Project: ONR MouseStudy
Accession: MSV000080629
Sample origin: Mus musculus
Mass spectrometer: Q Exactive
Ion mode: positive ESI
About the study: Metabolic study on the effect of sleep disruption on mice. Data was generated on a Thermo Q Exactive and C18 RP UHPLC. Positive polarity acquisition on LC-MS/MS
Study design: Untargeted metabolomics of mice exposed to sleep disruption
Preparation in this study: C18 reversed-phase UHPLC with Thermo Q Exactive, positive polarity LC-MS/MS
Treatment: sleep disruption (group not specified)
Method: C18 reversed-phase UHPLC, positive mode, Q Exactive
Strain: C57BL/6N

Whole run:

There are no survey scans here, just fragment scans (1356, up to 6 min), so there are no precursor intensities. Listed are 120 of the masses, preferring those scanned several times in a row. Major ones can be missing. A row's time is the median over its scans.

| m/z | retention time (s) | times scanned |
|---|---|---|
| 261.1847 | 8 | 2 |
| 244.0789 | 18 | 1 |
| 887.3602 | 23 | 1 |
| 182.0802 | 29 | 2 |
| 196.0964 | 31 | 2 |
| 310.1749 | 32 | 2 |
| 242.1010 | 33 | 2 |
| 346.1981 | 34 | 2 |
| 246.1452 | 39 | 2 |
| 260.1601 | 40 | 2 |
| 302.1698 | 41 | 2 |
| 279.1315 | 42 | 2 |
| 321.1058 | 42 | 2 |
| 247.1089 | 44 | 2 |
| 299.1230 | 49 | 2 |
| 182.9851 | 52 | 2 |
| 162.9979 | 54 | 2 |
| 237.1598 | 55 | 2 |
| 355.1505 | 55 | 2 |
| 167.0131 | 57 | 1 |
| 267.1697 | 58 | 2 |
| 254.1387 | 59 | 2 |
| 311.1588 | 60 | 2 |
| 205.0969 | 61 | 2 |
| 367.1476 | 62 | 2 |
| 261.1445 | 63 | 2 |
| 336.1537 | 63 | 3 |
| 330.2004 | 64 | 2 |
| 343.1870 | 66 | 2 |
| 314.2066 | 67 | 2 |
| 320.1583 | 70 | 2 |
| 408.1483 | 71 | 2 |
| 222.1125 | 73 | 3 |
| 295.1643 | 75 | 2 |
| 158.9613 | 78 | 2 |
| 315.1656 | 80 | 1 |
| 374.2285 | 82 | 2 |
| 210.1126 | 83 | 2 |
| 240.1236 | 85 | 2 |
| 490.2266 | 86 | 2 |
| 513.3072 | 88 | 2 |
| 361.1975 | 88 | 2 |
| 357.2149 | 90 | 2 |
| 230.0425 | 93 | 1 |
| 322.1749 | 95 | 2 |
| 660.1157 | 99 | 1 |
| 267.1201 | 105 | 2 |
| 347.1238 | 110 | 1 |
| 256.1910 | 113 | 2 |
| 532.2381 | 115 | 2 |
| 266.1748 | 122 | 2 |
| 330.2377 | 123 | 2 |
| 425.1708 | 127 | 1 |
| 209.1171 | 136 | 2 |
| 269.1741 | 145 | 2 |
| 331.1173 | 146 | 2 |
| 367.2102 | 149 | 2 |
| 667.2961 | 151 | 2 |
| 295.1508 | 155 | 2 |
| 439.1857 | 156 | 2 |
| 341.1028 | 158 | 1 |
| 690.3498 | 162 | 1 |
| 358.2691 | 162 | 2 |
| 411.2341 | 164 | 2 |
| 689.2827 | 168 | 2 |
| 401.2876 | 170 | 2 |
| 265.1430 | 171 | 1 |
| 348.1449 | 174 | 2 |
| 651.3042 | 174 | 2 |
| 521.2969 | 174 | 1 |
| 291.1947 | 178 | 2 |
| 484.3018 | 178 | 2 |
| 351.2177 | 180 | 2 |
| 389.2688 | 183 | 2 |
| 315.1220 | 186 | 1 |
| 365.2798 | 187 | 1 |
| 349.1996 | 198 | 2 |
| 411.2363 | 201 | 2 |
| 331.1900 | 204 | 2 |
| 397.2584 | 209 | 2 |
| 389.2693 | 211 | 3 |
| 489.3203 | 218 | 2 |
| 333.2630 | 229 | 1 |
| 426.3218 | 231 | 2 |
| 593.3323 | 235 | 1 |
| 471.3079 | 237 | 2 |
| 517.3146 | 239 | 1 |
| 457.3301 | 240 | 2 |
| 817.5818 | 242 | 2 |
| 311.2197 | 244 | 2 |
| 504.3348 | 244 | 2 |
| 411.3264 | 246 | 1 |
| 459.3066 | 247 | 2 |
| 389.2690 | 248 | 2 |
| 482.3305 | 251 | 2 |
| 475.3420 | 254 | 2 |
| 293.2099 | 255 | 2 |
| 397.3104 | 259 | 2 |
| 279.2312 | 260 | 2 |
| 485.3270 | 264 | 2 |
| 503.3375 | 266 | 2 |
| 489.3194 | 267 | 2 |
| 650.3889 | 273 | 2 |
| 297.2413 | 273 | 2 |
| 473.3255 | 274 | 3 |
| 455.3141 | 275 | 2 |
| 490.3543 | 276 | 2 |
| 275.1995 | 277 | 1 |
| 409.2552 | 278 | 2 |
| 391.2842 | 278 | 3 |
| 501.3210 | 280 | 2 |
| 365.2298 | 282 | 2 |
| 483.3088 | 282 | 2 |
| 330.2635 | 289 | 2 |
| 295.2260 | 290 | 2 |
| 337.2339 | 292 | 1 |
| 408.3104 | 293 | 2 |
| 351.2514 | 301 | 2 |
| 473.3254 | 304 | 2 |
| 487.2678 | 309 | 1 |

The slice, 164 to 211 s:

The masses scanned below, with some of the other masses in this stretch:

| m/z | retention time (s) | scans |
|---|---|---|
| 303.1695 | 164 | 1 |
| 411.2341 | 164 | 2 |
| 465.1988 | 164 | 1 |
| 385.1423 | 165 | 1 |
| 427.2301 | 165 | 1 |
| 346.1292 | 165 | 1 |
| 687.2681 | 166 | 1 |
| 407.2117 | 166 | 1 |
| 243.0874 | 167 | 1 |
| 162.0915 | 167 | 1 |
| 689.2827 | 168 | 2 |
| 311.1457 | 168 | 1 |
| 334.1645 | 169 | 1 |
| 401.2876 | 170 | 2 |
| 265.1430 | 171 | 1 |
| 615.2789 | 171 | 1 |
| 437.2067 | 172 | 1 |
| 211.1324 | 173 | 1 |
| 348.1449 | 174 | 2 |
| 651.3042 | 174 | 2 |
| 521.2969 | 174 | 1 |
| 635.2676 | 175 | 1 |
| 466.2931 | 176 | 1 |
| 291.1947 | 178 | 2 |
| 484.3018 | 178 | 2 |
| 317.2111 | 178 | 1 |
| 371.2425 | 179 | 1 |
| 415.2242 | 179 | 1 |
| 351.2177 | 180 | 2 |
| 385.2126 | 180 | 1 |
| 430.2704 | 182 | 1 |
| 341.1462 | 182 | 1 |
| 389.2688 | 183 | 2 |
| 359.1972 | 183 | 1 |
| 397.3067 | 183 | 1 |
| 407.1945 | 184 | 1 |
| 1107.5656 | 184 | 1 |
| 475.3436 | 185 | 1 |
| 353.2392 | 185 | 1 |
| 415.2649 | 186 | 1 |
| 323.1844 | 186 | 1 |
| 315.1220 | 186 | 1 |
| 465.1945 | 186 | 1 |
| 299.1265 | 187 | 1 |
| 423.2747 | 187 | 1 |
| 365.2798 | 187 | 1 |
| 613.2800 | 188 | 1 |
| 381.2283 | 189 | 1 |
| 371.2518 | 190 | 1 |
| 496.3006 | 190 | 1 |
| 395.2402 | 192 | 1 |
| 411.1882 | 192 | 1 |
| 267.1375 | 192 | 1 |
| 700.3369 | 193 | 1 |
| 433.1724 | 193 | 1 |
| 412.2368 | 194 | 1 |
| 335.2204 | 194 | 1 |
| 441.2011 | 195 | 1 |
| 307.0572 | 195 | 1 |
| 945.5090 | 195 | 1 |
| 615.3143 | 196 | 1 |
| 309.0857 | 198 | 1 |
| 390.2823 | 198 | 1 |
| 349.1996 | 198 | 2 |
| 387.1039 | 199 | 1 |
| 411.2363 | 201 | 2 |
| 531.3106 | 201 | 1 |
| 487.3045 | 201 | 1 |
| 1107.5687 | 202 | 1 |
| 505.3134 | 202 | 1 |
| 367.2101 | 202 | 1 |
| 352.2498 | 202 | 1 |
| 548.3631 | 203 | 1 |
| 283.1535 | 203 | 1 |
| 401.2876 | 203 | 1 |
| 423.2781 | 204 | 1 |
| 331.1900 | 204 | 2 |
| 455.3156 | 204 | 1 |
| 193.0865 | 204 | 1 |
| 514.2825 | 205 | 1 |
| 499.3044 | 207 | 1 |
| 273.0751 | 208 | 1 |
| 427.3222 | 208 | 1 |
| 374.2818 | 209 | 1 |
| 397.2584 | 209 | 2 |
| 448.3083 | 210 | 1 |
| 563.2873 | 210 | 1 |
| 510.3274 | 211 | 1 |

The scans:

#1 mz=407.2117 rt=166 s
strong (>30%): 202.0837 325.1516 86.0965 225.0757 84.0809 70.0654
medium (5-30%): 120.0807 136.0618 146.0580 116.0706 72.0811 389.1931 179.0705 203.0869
Low-mass fragments fit 120.0807 C8H10N+, 116.0706 C5H10NO2+, 86.0965 C5H12N+, 84.0809 C5H10N+, 72.0811 C4H10N+, 70.0654 C4H8N+.

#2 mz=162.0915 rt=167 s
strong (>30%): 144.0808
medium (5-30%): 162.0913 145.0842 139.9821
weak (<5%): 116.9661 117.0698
Likely Indole-3-ethanol, OCCc1c[nH]c2ccccc12 (C10H11NO, [M+H]+). (p = 0.73). Likely class: Indoles and derivatives.
Peak formulas, by exact mass:
  162.0913 = C10H12NO+ (precursor)
  144.0808 = C10H10N+ (H2O lost)
Candidates for C10H11NO [M+H]+, with the chance of each:
  0.73 Indole-3-ethanol, OCCc1c[nH]c2ccccc12
  0.27 other

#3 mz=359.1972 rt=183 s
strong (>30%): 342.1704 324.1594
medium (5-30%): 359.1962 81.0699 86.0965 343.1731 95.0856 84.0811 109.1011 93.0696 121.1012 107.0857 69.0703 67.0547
C20H27N2O4+; most likely C20H26N2O4 as [M+H]+. No structure assigned. This scan alone may not settle the call. (p = 0.73).
Peak formulas, by exact mass:
  359.1962 = C20H27N2O4+ (precursor)
  342.1704 = C20H24NO4+ (NH3 lost)
  324.1594 = C20H22NO3+ (H2O + NH3 lost)
  109.1011 = C8H13+
  107.0857 = C8H11+
  95.0856 = C7H11+
  93.0696 = C7H9+
  86.0965 = C5H12N+
  84.0811 = C5H10N+
  81.0699 = C6H9+
  69.0703 = C5H9+
  67.0547 = C5H7+
Candidates for C20H26N2O4 [M+H]+, with the chance of each:
  0.16 O=C(O)CCCCCCCC1NC(C(=O)O)Cc2c1[nH]c1ccccc21 (in silico)
  0.84 other

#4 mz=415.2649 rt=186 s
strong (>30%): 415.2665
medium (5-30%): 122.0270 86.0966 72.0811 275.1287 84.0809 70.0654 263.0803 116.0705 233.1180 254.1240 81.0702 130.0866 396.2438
Low-mass fragments fit 130.0866 C6H12NO2+, 116.0705 C5H10NO2+, 86.0966 C5H12N+, 84.0809 C5H10N+, 81.0702 C6H9+, 72.0811 C4H10N+, 70.0654 C4H8N+.

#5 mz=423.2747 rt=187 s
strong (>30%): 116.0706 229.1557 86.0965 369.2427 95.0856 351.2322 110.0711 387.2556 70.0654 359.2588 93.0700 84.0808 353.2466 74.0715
Mass differences fit 2 H2O to 387.2556, 3 H2O to 369.2427, CH2O2 + H2O to 359.2588. Low-mass fragments fit 116.0706 C5H10NO2+, 110.0711 C5H8N3+, 95.0856 C7H11+, 93.0700 C7H9+, 86.0965 C5H12N+, 84.0808 C5H10N+, 74.0715 C2H8N3+, 70.0654 C4H8N+.

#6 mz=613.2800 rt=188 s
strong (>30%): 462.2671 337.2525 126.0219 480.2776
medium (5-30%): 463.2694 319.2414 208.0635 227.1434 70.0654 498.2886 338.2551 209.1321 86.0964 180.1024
[M+NH4]+ of C26H45NO10S2; a weak lead is 3-Sulfocholyltaurine, CC(CCC(=O)NCCS(=O)(=O)O)C1CCC2C3C(O)CC4CC(OS(=O)(=O)O)CCC4(C)C3CC(O)C12C or something close to it. (p = 0.52). Likely class: Steroids and steroid derivatives.
Peak formulas, by exact mass:
  480.2776 = C22H42NO10+ (C4H7NS2 lost)
  462.2671 = C22H40NO9+ (C4H9NOS2 lost)
  227.1434 = C16H19O+
  208.0635 = C7H14NO4S+
  180.1024 = C10H14NO2+
  126.0219 = C2H8NO3S+
  86.0964 = C5H12N+
  70.0654 = C4H8N+
Candidates for C26H45NO10S2 [M+NH4]+, with the chance of each:
  0.28 3-Sulfocholyltaurine, CC(CCC(=O)NCCS(=O)(=O)O)C1CCC2C3C(O)CC4CC(OS(=O)(=O)O)CCC4(C)C3CC(O)C12C
  0.14 CC(CCC(=O)NCCS(=O)(=O)O)C1CCC2C3C(OS(=O)(=O)O)CC4CC(O)CCC4(C)C3CC(O)C12C
  0.03 CC(CCC(=O)NCCS(=O)(=O)O)C1CCC2C3C(O)CC4CC(O)CCC4(C)C3CC(OS(=O)(=O)O)C12C (in silico)
  0.55 other

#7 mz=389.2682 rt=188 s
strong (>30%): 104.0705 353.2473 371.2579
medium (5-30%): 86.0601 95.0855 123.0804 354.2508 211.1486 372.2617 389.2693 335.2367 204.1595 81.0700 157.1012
Ion formula probably C24H37O4+. Much of the strong signal is not assigned to this ion.

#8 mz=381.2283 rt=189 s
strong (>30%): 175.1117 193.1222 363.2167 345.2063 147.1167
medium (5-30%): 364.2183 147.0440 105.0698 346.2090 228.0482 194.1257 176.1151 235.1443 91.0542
C21H33O6+; most likely C21H32O6 as [M+H]+. No structure assigned. (p = 0.74).
Peak formulas, by exact mass:
  363.2167 = C21H31O5+ (H2O lost)
  345.2063 = C21H29O4+ (2 H2O lost)
  193.1222 = C12H17O2+ (C9H16O4 lost)
  175.1117 = C12H15O+
  147.1167 = C11H15+
  147.0440 = C9H7O2+
  105.0698 = C8H9+
  91.0542 = C7H7+

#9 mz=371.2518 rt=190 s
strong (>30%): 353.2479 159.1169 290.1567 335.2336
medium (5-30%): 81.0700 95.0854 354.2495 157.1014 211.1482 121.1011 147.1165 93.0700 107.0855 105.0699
Low-mass fragments fit 159.1169 C12H15+, 157.1014 C12H13+, 147.1165 C11H15+, 107.0855 C8H11+, 105.0699 C8H9+, 95.0854 C7H11+, 93.0700 C7H9+, 81.0700 C6H9+.

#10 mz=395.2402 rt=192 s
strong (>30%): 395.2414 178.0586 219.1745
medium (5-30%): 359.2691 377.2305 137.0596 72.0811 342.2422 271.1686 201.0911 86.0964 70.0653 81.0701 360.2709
Mass differences fit H2O to 377.2305. Low-mass fragments fit 86.0964 C5H12N+, 81.0701 C6H9+, 72.0811 C4H10N+, 70.0653 C4H8N+.

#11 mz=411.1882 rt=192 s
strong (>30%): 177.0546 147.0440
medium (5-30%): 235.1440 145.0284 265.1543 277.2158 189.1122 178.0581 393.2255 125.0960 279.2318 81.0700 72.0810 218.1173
Likely COc1cc(C=CC(=O)NCCCCNC(=O)C=Cc2ccc(O)cc2)ccc1O (C23H26N2O5, [M+H]+). (p = 0.71). Likely class: Cinnamic acids and derivatives.
Peak formulas, by exact mass:
  265.1543 = C14H21N2O3+ (C9H6O2 lost)
  235.1440 = C13H19N2O2+ from *NCCCCNC(=O)C=Cc1ccc(O)cc1
  218.1173 = C13H16NO2+ from *CCCCNC(=O)C=Cc1ccc(O)cc1
  189.1122 = C9H17O4+
  177.0546 = C10H9O3+ feruloyl acylium
  147.0440 = C9H7O2+ coumaroyl acylium
  145.0284 = C9H5O2+
  125.0960 = C8H13O+
  81.0700 = C6H9+
  72.0810 = C4H10N+
Candidates for C23H26N2O5 [M+H]+, with the chance of each:
  0.71 COc1cc(C=CC(=O)NCCCCNC(=O)C=Cc2ccc(O)cc2)ccc1O
  0.04 Coumaroyl feruloylputrescine, COc1cc(C=CC(=O)N(CCCCN)C(=O)C=Cc2ccc(O)cc2)ccc1O
  0.25 other

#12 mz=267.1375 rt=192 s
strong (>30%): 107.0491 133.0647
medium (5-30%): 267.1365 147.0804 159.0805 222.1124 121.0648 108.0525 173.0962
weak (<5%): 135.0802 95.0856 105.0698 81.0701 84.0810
C18H19O2+; most likely C18H18O2 as [M+H]+. No structure assigned. (p = 0.78).
Peak formulas, by exact mass:
  267.1365 = C18H19O2+ (precursor)
  173.0962 = C12H13O+ (C6H6O lost)
  159.0805 = C11H11O+ (C7H8O lost)
  147.0804 = C10H11O+ (C8H8O lost)
  133.0647 = C9H9O+ (C9H10O lost)
  121.0648 = C8H9O+ (C10H10O lost)
  107.0491 = C7H7O+ (C11H12O lost)
Candidates for C18H18O2 [M+H]+, with the chance of each:
  0.08 4b,5,6,10b,11,12-hexahydrochrysene-2,8-diol, Oc1ccc2c(c1)CCC1c3ccc(O)cc3CCC21
  0.05 Oc1ccc2c(c1)CCC1(C2)Cc2ccc(O)cc2C1
  0.04 Oc1ccc2c(c1)CC1(CC2)Cc2ccc(O)cc2C1
  0.83 other

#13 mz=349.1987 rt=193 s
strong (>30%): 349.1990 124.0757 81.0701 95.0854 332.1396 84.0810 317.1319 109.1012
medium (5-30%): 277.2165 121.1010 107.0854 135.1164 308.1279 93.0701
Low-mass fragments fit 135.1164 C10H15+, 109.1012 C8H13+, 107.0854 C8H11+, 95.0854 C7H11+, 93.0701 C7H9+, 84.0810 C5H10N+, 81.0701 C6H9+.

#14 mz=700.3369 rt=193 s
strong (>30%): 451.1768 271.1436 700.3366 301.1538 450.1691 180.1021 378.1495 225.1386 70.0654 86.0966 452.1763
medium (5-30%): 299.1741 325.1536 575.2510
Low-mass fragments fit 86.0966 C5H12N+, 70.0654 C4H8N+.

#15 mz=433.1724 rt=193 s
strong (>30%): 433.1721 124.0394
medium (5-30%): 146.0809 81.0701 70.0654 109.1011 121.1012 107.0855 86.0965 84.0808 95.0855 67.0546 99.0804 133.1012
Elutes with scan 11, and together they fit one molecule, C23H26N2O5, as [M+H]+ there and [M+Na]+ here. Tentatively COc1cc(C=CC(=O)NCCCCNC(=O)C=Cc2ccc(O)cc2)ccc1O (C23H26N2O5, [M+Na]+). (p = 0.66). Likely class: Cinnamic acids and derivatives. This ion alone may not settle the call.
Peak formulas, by exact mass:
  433.1721 = C23H26N2NaO5+ (precursor)
  146.0809 = C6H12NO3+
  124.0394 = C6H6NO2+
  109.1011 = C8H13+
  107.0855 = C8H11+
  99.0804 = C6H11O+
  95.0855 = C7H11+
  86.0965 = C5H12N+
  84.0808 = C5H10N+
  81.0701 = C6H9+
  70.0654 = C4H8N+
  67.0546 = C5H7+

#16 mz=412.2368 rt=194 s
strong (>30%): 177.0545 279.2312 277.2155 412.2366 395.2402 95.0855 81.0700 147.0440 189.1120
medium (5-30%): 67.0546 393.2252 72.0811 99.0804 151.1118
Ion formula probably C18H38NO7S+. This scan alone may not settle the call. (p = 0.69).
Peak formulas, by exact mass:
  412.2366 = C18H38NO7S+ (precursor)
  189.1120 = C9H17O4+
  177.0545 = C10H9O3+
  151.1118 = C10H15O+
  147.0440 = C9H7O2+
  99.0804 = C6H11O+
  95.0855 = C7H11+
  81.0700 = C6H9+
  67.0546 = C5H7+

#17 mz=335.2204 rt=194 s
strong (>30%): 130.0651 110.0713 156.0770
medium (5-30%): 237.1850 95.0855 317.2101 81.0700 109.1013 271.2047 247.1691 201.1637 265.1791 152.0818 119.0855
Ion formula probably C20H31O4+. (p = 0.59).
Peak formulas, by exact mass:
  317.2101 = C20H29O3+ (H2O lost)
  271.2047 = C19H27O+ (CH2O2 + H2O lost)
  265.1791 = C16H25O3+ (C4H6O lost)
  247.1691 = C16H23O2+ (C4H8O2 lost)
  237.1850 = C15H25O2+ (C5H6O2 lost)
  201.1637 = C15H21+ (C5H10O4 lost)
  119.0855 = C9H11+
  109.1013 = C8H13+
  95.0855 = C7H11+
  81.0700 = C6H9+

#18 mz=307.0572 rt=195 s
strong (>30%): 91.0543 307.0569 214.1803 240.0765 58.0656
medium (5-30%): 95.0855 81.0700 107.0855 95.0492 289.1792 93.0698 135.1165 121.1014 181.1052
Low-mass fragments fit 107.0855 C8H11+, 95.0855 C7H11+, 93.0698 C7H9+, 91.0543 C7H7+, 81.0700 C6H9+, 58.0656 C3H8N+.

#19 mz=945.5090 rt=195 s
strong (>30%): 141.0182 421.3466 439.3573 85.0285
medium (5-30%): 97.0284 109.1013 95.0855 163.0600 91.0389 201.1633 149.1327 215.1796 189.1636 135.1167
C47H77O19+; most likely C47H76O19 as [M+H]+. No structure assigned. (p = 0.99).
Peak formulas, by exact mass:
  439.3573 = C30H47O2+
  421.3466 = C30H45O+
  215.1796 = C16H23+
  201.1633 = C15H21+
  189.1636 = C14H21+
  163.0600 = C6H11O5+
  149.1327 = C11H17+
  141.0182 = C6H5O4+
  135.1167 = C10H15+
  109.1013 = C8H13+
  97.0284 = C5H5O2+
  95.0855 = C7H11+
  91.0389 = C3H7O3+
  85.0285 = C4H5O2+
Candidates for C47H76O19 [M+H]+, with the chance of each:
  0.15 Kudzusaponin SA2, CC1(C)CC2C3=CCC4C5(C)CCC(OC6OC(C(=O)O)C(O)C(O)C6OC6OC(CO)C(O)C(O)C6O)C(C)(CO)C5CCC4(C)C3(C)CCC2(C)C(OC2OCC(O)C(O)C2O)C1O
  0.85 other

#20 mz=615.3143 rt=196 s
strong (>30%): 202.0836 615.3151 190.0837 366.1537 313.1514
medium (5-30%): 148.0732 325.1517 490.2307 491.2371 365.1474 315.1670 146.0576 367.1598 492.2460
Tentatively Urobilinogen, CCC1=C(C)C(Cc2[nH]c(Cc3[nH]c(CC4NC(=O)C(C)=C4CC)c(C)c3CCC(=O)O)c(CCC(=O)O)c2C)NC1=O (C33H44N4O6, [M+Na]+). (p = 0.64). Likely class: Tetrapyrroles and derivatives.
Peak formulas, by exact mass:
  615.3151 = C33H44N4NaO6+ (precursor)
  492.2460 = C26H35N3NaO5+ (C7H9NO lost)
  491.2371 = C26H34N3NaO5+•
  202.0836 = C10H13NNaO2+
  190.0837 = C9H13NNaO2+
  148.0732 = C7H11NNaO+
  146.0576 = C7H9NNaO+
Candidates for C33H44N4O6 [M+Na]+, with the chance of each:
  0.64 Urobilinogen, CCC1=C(C)C(Cc2[nH]c(Cc3[nH]c(CC4NC(=O)C(C)=C4CC)c(C)c3CCC(=O)O)c(CCC(=O)O)c2C)NC1=O
  0.04 CCC1=C(C)C(Cc2[nH]c(Cc3[nH]c(CC4NC(=O)C(CC)=C4C)c(C)c3CCC(=O)O)c(CCC(=O)O)c2C)NC1=O
  0.32 other

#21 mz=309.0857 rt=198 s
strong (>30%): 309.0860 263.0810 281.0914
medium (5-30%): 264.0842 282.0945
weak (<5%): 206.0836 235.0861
Likely Flazin, O=C(O)c1cc2c([nH]c3ccccc32)c(-c2ccc(CO)o2)n1 (C17H12N2O4, [M+H]+). (p = 0.75).
Peak formulas, by exact mass:
  309.0860 = C17H13N2O4+ (precursor)
  281.0914 = C16H13N2O3+ (CO lost)
  263.0810 = C16H11N2O2+ (CH2O2 lost)
Candidates for C17H12N2O4 [M+H]+, with the chance of each:
  0.75 Flazin, O=C(O)c1cc2c([nH]c3ccccc32)c(-c2ccc(CO)o2)n1
  0.25 other

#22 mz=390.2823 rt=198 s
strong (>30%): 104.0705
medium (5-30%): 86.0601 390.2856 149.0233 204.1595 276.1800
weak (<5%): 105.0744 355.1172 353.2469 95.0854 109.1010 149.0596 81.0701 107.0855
Low-mass fragments fit 104.0705 C4H10NO2+, 86.0601 C4H8NO+.

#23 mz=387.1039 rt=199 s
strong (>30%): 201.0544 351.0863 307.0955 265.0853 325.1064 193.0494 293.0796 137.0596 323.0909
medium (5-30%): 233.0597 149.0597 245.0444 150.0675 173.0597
[M+H]+ of C20H18O8; a weak lead is DCA-CC, COc1cc(C2Oc3c(OC)cc(C=CC(=O)O)cc3C2C(=O)O)ccc1O or something close to it. (p = 0.69).
Peak formulas, by exact mass:
  351.0863 = C20H15O6+ (2 H2O lost)
  325.1064 = C19H17O5+ (CH2O3 lost)
  323.0909 = C19H15O5+ (CH2O2 + H2O lost)
  307.0955 = C19H15O4+ (CH4O4 lost)
  293.0796 = C18H13O4+ (C2H6O4 lost)
  265.0853 = C17H13O3+ (C3H6O5 lost)
  245.0444 = C13H9O5+ (C7H10O3 lost)
  233.0597 = C16H9O2+ (C4H10O6 lost)
  201.0544 = C12H9O3+ (C8H10O5 lost)
  193.0494 = C10H9O4+ (C10H10O4 lost)
  173.0597 = C11H9O2+
  150.0675 = C9H10O2+•
  149.0597 = C9H9O2+
  137.0596 = C8H9O2+
Candidates for C20H18O8 [M+H]+, with the chance of each:
  0.15 DCA-CC, COc1cc(C2Oc3c(OC)cc(C=CC(=O)O)cc3C2C(=O)O)ccc1O
  0.12 COc1cc(C=C(C(=O)O)C(=Cc2ccc(O)c(OC)c2)C(=O)O)ccc1O
  0.73 other

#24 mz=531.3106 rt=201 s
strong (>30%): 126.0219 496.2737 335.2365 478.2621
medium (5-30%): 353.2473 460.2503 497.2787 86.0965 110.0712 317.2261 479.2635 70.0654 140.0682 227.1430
Ion formula probably C26H47N2O7S+. (p = 0.67). Likely class: Steroids and steroid derivatives.
Peak formulas, by exact mass:
  496.2737 = C26H42NO6S+ (H2O + NH3 lost)
  478.2621 = C26H40NO5S+ (2 H2O + NH3 lost)
  460.2503 = C26H38NO4S+
  227.1430 = C16H19O+
  126.0219 = C2H8NO3S+
  86.0965 = C5H12N+
  70.0654 = C4H8N+
Candidates for C26H43NO7S [M+NH4]+, with the chance of each:
  0.14 CC(CCC(=O)NCCS(=O)(=O)O)C1CCC2C3C(=O)C(O)C4CC(O)CCC4(C)C3CCC12C (in silico)
  0.86 other

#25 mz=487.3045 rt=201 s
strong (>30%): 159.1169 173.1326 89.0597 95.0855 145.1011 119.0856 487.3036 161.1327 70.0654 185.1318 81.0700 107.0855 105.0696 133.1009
Low-mass fragments fit 173.1326 C13H17+, 161.1327 C12H17+, 159.1169 C12H15+, 145.1011 C11H13+, 119.0856 C9H11+, 107.0855 C8H11+, 105.0696 C8H9+, 95.0855 C7H11+, 89.0597 C4H9O2+, 81.0700 C6H9+, 70.0654 C4H8N+.

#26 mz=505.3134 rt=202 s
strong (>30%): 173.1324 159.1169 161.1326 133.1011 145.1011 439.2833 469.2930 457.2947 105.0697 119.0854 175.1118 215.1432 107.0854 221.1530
Mass differences fit 2 H2O to 469.2930. Low-mass fragments fit 173.1324 C13H17+, 161.1326 C12H17+, 159.1169 C12H15+, 145.1011 C11H13+, 119.0854 C9H11+, 107.0854 C8H11+, 105.0697 C8H9+.

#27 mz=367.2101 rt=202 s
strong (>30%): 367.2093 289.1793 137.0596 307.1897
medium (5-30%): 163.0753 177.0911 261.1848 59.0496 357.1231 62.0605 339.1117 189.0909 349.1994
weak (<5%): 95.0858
C20H31O6+; most likely C20H30O6 as [M+H]+. No structure assigned. This scan alone may not settle the call. (p = 0.71).
Peak formulas, by exact mass:
  367.2093 = C20H31O6+ (precursor)
  349.1994 = C20H29O5+ (H2O lost)
  307.1897 = C18H27O4+ (C2H4O2 lost)
  289.1793 = C18H25O3+ (C2H6O3 lost)
  261.1848 = C17H25O2+ (C3H6O4 lost)
  189.0909 = C12H13O2+ (C8H18O4 lost)
  177.0911 = C11H13O2+ (C9H18O4 lost)
  163.0753 = C10H11O2+
  137.0596 = C8H9O2+
  95.0858 = C7H11+
  59.0496 = C3H7O+

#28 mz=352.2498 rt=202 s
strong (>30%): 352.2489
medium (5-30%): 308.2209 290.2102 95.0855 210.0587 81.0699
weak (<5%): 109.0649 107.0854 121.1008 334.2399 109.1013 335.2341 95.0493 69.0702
Ion formula probably C20H34NO4+. (p = 0.80).
Peak formulas, by exact mass:
  352.2489 = C20H34NO4+ (precursor)
  308.2209 = C18H30NO3+ (C2H4O lost)
  290.2102 = C18H28NO2+ (C2H6O2 lost)
  109.1013 = C8H13+
  109.0649 = C7H9O+
  107.0854 = C8H11+
  95.0855 = C7H11+
  95.0493 = C6H7O+
  81.0699 = C6H9+
  69.0702 = C5H9+

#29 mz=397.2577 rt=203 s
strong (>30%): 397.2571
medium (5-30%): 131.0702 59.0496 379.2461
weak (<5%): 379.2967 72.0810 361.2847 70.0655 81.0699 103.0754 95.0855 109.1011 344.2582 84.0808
Mass differences fit H2O to 379.2461. Low-mass fragments fit 109.1011 C8H13+, 95.0855 C7H11+, 84.0808 C5H10N+, 81.0699 C6H9+, 72.0810 C4H10N+, 70.0655 C4H8N+, 59.0496 C3H7O+.

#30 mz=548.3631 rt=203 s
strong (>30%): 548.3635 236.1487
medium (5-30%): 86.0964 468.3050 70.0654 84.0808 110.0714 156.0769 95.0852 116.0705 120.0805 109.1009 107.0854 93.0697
Low-mass fragments fit 120.0805 C8H10N+, 116.0705 C5H10NO2+, 109.1009 C8H13+, 107.0854 C8H11+, 95.0852 C7H11+, 93.0697 C7H9+, 86.0964 C5H12N+, 84.0808 C5H10N+, 70.0654 C4H8N+.

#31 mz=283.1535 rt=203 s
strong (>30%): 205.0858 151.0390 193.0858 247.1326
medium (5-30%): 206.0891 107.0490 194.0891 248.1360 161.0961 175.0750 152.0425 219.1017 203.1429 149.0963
C15H23O5+; most likely C15H22O5 as [M+H]+. No structure assigned. (p = 0.88).
Peak formulas, by exact mass:
  247.1326 = C15H19O3+ (2 H2O lost)
  219.1017 = C13H15O3+
  205.0858 = C12H13O3+
  203.1429 = C14H19O+ (CH4O4 lost)
  193.0858 = C11H13O3+ (C4H10O2 lost)
  161.0961 = C11H13O+ (C4H10O4 lost)
  151.0390 = C8H7O3+ (C7H16O2 lost)
  149.0963 = C10H13O+ (C5H10O4 lost)
  107.0490 = C7H7O+ (C8H16O4 lost)

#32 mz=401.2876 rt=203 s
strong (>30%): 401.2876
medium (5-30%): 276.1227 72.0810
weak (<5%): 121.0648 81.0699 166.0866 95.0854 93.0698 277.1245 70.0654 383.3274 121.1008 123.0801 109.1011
Low-mass fragments fit 109.1011 C8H13+, 95.0854 C7H11+, 93.0698 C7H9+, 81.0699 C6H9+, 72.0810 C4H10N+, 70.0654 C4H8N+.

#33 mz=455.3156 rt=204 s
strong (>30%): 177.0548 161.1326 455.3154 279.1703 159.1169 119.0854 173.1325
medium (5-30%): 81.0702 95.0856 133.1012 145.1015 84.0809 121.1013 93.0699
Low-mass fragments fit 173.1325 C13H17+, 161.1326 C12H17+, 159.1169 C12H15+, 145.1015 C11H13+, 119.0854 C9H11+, 95.0856 C7H11+, 93.0699 C7H9+, 84.0809 C5H10N+, 81.0702 C6H9+.

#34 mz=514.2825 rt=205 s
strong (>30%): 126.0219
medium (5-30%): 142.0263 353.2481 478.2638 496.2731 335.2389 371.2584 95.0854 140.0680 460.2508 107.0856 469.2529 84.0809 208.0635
C26H44NO7S+; most likely C26H43NO7S as [M+H]+. No structure assigned. (p = 0.89). Likely class: Steroids and steroid derivatives.
Peak formulas, by exact mass:
  496.2731 = C26H42NO6S+ (H2O lost)
  478.2638 = C26H40NO5S+ (2 H2O lost)
  460.2508 = C26H38NO4S+ (3 H2O lost)
  371.2584 = C24H35O3+
  353.2481 = C24H33O2+
  208.0635 = C7H14NO4S+
  142.0263 = C6H6O4+•
  126.0219 = C2H8NO3S+
  107.0856 = C8H11+
  95.0854 = C7H11+
  84.0809 = C5H10N+
Candidates for C26H43NO7S [M+H]+, with the chance of each:
  0.06 CC(CCC(=O)NCCS(=O)(=O)O)C1CCC2C3C(=O)C(O)C4CC(O)CCC4(C)C3CCC12C (in silico)
  0.06 7-oxo-taurodeoxycholate, CC(CCC(=O)NCCS(=O)(=O)O)C1CCC2C3C(=O)CC4CC(O)CCC4(C)C3CC(O)C12C
  0.88 other

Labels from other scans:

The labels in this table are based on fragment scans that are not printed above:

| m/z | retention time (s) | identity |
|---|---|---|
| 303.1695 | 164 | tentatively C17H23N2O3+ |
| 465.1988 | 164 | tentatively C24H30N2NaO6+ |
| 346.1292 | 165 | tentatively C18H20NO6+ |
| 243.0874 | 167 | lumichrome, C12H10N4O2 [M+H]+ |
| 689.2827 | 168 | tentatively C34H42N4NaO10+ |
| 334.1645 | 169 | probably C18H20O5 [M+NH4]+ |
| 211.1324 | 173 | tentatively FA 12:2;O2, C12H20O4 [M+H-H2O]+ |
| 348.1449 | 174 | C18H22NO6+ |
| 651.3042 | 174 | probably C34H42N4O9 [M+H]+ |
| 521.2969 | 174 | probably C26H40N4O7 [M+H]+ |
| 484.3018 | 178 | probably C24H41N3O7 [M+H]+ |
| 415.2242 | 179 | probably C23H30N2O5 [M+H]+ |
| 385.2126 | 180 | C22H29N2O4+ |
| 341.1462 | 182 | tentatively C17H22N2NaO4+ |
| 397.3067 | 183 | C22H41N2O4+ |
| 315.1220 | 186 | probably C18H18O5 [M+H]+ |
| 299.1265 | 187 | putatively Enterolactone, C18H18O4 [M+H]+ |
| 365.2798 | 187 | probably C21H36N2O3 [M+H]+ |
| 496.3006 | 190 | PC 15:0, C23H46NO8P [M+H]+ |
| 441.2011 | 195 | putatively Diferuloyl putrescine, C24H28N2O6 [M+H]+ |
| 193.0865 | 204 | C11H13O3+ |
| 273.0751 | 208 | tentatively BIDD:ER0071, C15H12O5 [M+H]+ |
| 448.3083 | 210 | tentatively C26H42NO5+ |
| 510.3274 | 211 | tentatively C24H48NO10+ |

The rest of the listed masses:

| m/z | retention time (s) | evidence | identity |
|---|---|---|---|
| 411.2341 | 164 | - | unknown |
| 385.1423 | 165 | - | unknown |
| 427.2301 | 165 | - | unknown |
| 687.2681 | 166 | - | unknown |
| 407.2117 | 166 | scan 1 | unknown |
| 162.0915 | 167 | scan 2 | likely Indole-3-ethanol, C10H11NO [M+H]+ |
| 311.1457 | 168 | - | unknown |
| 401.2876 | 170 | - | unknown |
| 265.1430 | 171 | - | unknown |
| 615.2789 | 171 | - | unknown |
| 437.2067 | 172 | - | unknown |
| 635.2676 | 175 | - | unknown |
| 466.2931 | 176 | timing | probably [M+H-H2O]+ of the molecule that gives 484.3018 (C24H41N3O7) |
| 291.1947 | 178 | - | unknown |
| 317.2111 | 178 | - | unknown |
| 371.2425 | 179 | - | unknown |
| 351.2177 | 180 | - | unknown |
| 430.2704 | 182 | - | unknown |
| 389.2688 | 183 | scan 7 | tentatively C24H37O4+ (the spectrum may be mixed) |
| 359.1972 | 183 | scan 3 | probably C20H26N2O4 [M+H]+ |
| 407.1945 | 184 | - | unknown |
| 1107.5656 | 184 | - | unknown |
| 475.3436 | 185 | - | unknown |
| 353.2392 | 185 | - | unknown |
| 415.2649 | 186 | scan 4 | unknown |
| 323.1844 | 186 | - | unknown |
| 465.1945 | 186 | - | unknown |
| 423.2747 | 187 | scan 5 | unknown |
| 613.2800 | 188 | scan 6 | tentatively 3-Sulfocholyltaurine or an isomer, C26H45NO10S2 [M+NH4]+ |
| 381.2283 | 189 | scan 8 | probably C21H32O6 [M+H]+ |
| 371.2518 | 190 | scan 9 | unknown |
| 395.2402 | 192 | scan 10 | unknown |
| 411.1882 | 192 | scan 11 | likely COc1cc(C=CC(=O)NCCCCNC(=O)C=Cc2ccc(O)cc2)ccc1O, C23H26N2O5 [M+H]+ |
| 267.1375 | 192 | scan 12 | probably C18H18O2 [M+H]+ |
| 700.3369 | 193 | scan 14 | unknown |
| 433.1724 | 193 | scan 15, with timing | probably [M+Na]+ of the molecule that gives 411.1882 (C23H26N2O5) |
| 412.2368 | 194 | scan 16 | tentatively C18H38NO7S+ |
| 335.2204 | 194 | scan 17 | tentatively C20H31O4+ |
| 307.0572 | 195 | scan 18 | unknown |
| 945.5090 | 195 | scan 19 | probably C47H76O19 [M+H]+ |
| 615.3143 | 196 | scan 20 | tentatively Urobilinogen, C33H44N4O6 [M+Na]+ |
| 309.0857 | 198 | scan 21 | likely Flazin, C17H12N2O4 [M+H]+ |
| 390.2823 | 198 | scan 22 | unknown |
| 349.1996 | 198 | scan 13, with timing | probably [M+H-H2O]+ of the molecule that gives 367.2101 (C20H30O6) |
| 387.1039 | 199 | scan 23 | tentatively DCA-CC or an isomer, C20H18O8 [M+H]+ |
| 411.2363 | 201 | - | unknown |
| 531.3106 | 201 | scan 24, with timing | probably [M+NH4]+ of the molecule that gives 514.2825 (C26H43NO7S) |
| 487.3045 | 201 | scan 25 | unknown |
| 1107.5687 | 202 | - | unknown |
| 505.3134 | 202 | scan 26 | unknown |
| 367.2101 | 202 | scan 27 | probably C20H30O6 [M+H]+ |
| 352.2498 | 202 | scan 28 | tentatively C20H34NO4+ |
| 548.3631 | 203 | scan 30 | unknown |
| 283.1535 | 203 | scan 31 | probably C15H22O5 [M+H]+ |
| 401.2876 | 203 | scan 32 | unknown |
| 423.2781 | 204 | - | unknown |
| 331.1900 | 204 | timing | probably [M+H-2H2O]+ of the molecule that gives 367.2101 (C20H30O6) |
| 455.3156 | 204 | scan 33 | unknown |
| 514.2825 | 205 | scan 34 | probably C26H43NO7S [M+H]+ |
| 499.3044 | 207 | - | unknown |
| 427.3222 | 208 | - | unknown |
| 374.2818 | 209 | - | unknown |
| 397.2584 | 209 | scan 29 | unknown |
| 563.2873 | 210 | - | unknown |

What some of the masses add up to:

- At 178 s, 2 masses probably come from one molecule, C24H41N3O7: 484.3018 [M+H]+ and 466.2931 [M+H-H2O]+.
- At 192 s, 2 masses probably come from one molecule, likely COc1cc(C=CC(=O)NCCCCNC(=O)C=Cc2ccc(O)cc2)ccc1O (C23H26N2O5): 411.1882 [M+H]+ and 433.1724 [M+Na]+.
- At 202 s, 3 masses probably come from one molecule, C20H30O6: 367.2101 [M+H]+, 349.1996 [M+H-H2O]+ and 331.1900 [M+H-2H2O]+.
- At 205 s, 2 masses probably come from one molecule, C26H43NO7S: 514.2825 [M+H]+ and 531.3106 [M+NH4]+.